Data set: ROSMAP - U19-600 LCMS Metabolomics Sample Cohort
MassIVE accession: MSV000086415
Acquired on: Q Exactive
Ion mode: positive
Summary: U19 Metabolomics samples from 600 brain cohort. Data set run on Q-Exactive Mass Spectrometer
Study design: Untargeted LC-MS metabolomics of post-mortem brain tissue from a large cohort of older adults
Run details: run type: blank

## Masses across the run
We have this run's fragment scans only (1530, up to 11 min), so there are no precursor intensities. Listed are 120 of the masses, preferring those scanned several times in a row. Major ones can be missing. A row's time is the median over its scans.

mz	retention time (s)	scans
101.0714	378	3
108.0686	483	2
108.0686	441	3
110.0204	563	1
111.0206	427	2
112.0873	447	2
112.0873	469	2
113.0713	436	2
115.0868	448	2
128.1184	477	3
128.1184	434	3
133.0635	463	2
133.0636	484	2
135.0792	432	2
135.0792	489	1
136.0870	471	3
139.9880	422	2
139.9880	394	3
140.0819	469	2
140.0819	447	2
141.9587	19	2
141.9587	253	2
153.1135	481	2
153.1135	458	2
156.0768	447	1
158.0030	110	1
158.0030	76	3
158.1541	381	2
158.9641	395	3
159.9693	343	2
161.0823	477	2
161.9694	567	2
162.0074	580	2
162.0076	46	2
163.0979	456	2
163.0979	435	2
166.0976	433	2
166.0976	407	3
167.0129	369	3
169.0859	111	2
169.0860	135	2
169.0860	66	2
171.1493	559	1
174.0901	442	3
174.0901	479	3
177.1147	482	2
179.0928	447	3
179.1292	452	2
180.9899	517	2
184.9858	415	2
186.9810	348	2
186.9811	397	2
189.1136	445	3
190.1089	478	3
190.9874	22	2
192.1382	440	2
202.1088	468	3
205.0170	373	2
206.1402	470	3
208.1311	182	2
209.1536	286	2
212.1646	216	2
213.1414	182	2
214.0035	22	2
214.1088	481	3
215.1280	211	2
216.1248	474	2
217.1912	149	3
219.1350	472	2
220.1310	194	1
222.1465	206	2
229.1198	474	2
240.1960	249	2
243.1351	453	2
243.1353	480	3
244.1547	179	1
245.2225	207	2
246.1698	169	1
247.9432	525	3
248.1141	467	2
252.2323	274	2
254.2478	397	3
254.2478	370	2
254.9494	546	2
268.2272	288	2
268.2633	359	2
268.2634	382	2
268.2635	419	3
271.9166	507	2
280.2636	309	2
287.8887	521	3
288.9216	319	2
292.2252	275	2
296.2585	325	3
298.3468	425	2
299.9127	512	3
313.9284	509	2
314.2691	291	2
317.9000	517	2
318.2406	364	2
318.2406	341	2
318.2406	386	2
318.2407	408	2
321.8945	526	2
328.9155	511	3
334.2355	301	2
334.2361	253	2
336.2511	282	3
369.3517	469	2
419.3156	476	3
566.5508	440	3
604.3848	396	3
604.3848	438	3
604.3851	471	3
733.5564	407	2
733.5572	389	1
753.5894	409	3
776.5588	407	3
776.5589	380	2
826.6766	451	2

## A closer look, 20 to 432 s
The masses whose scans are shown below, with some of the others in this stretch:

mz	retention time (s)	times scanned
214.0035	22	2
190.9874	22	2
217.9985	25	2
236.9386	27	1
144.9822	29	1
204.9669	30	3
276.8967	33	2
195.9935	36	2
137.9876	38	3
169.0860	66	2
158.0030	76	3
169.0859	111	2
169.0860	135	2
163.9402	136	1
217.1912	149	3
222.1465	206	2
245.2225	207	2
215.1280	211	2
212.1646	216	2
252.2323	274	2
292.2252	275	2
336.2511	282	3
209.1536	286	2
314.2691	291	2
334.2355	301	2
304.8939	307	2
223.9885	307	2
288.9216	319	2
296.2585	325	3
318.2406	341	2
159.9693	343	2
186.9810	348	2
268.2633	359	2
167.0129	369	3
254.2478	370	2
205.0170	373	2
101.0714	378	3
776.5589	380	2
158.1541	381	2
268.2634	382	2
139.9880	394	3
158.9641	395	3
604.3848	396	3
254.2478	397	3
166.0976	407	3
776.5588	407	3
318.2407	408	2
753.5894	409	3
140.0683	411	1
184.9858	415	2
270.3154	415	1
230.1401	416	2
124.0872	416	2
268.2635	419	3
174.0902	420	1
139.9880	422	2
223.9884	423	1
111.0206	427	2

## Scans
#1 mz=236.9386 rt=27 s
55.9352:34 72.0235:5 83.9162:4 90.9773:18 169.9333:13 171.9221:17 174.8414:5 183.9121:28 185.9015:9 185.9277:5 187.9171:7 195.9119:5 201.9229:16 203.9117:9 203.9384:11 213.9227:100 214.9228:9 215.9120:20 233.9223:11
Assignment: Likely inorganic or metal-containing ion.

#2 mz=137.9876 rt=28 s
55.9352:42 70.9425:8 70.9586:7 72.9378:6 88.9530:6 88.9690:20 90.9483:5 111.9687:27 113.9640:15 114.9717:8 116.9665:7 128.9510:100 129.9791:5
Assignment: Likely inorganic or metal-containing ion.

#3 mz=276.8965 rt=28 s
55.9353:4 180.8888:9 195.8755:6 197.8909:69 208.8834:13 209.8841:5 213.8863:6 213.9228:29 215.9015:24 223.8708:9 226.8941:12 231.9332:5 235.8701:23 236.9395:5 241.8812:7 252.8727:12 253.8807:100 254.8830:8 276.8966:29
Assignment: Likely inorganic or metal-containing ion.

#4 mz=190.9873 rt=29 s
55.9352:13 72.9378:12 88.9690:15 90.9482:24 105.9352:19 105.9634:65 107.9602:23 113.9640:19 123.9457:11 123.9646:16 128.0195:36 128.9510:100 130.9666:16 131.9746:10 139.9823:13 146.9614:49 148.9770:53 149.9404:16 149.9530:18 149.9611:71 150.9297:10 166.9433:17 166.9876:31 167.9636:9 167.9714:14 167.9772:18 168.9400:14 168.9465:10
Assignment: Likely inorganic or metal-containing ion.

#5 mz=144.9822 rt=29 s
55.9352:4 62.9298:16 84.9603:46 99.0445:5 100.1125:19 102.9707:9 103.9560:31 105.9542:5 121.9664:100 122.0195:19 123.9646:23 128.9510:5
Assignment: Likely inorganic or metal-containing ion.

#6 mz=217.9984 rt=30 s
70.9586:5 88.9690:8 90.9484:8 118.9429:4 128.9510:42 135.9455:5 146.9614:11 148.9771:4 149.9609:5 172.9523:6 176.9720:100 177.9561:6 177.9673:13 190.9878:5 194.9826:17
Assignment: Likely inorganic or metal-containing ion.

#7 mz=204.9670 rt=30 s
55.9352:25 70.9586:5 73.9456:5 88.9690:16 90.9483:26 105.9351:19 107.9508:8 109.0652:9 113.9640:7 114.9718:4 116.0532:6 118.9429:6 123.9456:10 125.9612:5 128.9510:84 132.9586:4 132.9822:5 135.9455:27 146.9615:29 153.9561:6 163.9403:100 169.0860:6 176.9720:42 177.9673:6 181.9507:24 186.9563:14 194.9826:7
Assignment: Likely inorganic or metal-containing ion.

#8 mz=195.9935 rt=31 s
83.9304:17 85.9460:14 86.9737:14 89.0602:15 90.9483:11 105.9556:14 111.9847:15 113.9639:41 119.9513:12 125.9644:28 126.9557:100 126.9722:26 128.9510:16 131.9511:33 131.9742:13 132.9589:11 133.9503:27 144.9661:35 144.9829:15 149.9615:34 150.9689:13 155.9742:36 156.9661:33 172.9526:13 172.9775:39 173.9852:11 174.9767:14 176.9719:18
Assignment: Likely inorganic or metal-containing ion.

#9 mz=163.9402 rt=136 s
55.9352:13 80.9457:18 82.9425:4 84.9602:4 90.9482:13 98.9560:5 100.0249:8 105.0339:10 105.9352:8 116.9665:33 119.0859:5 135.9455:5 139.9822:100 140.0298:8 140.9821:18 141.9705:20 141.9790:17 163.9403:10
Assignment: Likely inorganic or metal-containing ion.

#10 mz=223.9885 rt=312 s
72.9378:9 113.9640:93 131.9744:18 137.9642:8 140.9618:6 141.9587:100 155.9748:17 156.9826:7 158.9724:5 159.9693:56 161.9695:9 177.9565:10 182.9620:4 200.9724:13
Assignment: Likely inorganic or metal-containing ion.

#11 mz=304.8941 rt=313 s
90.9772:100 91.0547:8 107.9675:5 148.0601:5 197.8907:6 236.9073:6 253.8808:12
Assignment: Likely inorganic or metal-containing ion. A better scan would help confirm this.

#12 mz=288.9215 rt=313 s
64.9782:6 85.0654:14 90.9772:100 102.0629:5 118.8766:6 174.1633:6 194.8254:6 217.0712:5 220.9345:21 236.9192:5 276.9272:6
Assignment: Likely inorganic or metal-containing ion.

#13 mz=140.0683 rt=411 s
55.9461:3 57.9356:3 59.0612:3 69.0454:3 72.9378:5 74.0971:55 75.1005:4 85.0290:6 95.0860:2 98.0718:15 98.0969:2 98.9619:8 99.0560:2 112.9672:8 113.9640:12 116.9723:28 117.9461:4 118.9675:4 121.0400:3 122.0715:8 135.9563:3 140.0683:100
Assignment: Unknown.

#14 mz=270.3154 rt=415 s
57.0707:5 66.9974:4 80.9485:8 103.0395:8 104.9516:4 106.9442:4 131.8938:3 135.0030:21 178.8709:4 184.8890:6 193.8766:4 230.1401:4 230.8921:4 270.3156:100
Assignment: Ion formula probably C18H40N+.

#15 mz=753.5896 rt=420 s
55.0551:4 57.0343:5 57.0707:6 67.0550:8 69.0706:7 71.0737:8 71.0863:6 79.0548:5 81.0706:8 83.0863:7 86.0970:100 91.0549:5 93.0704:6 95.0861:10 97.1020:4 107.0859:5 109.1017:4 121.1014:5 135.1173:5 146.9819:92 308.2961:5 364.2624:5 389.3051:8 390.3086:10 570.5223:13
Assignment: Tentatively the lipid SM 36:1;O2 (C41H83N2O6P, [M+Na]+).
Peak assignments: 55.0551 = C4H7+; 57.0343 = C3H5O+; 57.0707 = C4H9+; 67.0550 = C5H7+; 69.0706 = C5H9+; 71.0863 = C5H11+; 79.0548 = C6H7+; 81.0706 = C6H9+; 83.0863 = C6H11+; 86.0970 = C5H12N+; 91.0549 = C7H7+; 93.0704 = C7H9+; 95.0861 = C7H11+; 97.1020 = C7H13+; 107.0859 = C8H11+; 109.1017 = C8H13+; 121.1014 = C9H13+; 135.1173 = C10H15+; 146.9819 = C2H5NaO4P+; 308.2961 = C20H38NO+; 570.5223 = C36H69NNaO2+

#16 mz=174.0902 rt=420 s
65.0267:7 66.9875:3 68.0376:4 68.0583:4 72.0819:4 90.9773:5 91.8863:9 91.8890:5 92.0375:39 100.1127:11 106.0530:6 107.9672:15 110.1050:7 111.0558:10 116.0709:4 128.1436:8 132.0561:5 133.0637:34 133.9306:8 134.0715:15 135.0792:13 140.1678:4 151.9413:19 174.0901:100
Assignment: No annotation.

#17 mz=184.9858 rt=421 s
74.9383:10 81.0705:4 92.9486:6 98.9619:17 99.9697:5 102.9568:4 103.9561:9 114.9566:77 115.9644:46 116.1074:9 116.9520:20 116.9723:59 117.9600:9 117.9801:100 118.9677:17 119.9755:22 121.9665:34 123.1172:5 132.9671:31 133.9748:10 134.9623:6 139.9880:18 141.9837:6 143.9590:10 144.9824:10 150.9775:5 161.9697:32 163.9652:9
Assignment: Likely inorganic or metal-containing ion. A better scan would help confirm this.

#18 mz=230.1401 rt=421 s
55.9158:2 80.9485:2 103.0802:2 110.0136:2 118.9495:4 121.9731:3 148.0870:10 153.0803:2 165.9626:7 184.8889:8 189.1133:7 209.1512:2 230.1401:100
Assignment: The ion is C12H16N5+. A better scan would help confirm this.

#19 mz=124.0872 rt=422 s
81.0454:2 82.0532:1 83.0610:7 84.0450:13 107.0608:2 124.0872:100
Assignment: The ion is C6H10N3+.

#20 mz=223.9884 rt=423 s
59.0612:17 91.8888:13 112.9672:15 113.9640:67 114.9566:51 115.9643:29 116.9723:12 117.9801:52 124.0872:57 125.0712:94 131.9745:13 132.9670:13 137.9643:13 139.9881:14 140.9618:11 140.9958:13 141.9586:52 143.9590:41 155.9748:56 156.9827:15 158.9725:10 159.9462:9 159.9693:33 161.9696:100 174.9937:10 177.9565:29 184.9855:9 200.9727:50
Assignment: Likely inorganic or metal-containing ion.

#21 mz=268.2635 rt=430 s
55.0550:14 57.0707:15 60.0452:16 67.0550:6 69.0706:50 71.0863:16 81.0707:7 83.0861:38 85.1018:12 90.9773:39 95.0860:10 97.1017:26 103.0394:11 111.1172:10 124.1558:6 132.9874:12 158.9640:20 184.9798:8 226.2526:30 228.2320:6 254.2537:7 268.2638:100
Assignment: Ion formula probably C17H34NO+.
Peak assignments: 55.0550 = C4H7+; 57.0707 = C4H9+; 60.0452 = C2H6NO+; 67.0550 = C5H7+; 69.0706 = C5H9+; 71.0863 = C5H11+; 81.0707 = C6H9+; 83.0861 = C6H11+; 85.1018 = C6H13+; 95.0860 = C7H11+; 97.1017 = C7H13+; 111.1172 = C8H15+; 228.2320 = C14H30NO+ (C3H4 lost); 268.2638 = precursor

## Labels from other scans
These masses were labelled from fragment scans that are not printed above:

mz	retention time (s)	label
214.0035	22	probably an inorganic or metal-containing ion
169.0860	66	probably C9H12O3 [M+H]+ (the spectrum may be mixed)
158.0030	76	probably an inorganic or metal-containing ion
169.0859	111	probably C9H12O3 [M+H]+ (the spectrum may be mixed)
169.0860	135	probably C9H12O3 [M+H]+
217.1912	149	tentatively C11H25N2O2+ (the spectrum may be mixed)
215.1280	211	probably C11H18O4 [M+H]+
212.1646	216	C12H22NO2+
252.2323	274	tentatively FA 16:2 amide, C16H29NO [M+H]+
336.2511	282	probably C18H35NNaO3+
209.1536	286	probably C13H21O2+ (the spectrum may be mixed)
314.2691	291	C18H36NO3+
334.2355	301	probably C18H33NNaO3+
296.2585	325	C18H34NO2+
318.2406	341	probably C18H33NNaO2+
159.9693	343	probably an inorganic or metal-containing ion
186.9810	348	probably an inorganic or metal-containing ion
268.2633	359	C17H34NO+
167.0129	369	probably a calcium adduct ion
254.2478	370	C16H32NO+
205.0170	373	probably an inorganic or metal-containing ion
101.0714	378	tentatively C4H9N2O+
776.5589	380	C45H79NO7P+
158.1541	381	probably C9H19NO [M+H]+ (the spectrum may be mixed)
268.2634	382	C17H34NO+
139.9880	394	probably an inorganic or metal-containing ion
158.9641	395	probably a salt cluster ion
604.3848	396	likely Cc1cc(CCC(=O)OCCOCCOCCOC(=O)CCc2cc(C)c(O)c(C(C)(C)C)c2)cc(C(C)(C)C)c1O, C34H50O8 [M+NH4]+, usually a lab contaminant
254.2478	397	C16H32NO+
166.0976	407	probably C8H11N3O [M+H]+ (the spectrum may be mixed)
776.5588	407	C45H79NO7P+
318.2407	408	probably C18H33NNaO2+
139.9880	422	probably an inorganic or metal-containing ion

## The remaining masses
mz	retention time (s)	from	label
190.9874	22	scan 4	probably an inorganic or metal-containing ion
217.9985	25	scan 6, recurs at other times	probably an inorganic or metal-containing ion (perhaps background, or a peak's tail)
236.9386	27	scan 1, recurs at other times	probably an inorganic or metal-containing ion (perhaps background, or a peak's tail)
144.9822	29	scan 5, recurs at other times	probably an inorganic or metal-containing ion (perhaps background, or a peak's tail)
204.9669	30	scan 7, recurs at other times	probably an inorganic or metal-containing ion (perhaps background, or a peak's tail)
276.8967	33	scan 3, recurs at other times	probably an inorganic or metal-containing ion (perhaps background, or a peak's tail)
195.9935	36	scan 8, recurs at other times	probably an inorganic or metal-containing ion (perhaps background, or a peak's tail)
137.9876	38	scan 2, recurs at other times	probably an inorganic or metal-containing ion (perhaps background, or a peak's tail)
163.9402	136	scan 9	probably an inorganic or metal-containing ion
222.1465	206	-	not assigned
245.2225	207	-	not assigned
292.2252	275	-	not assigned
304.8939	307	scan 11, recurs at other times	probably an inorganic or metal-containing ion (perhaps background, or a peak's tail)
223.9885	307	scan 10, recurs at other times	probably an inorganic or metal-containing ion (perhaps background, or a peak's tail)
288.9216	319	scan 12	probably an inorganic or metal-containing ion
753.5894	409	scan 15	tentatively SM 36:1;O2, C41H83N2O6P [M+Na]+
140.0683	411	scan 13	not assigned
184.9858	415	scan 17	probably an inorganic or metal-containing ion
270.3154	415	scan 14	tentatively C18H40N+
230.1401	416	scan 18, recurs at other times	probably C12H16N5+ (perhaps background, or a peak's tail)
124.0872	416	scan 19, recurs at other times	probably C6H10N3+ (perhaps background, or a peak's tail)
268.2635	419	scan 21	tentatively C17H34NO+
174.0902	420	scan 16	not assigned
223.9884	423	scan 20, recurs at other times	probably an inorganic or metal-containing ion (perhaps background, or a peak's tail)
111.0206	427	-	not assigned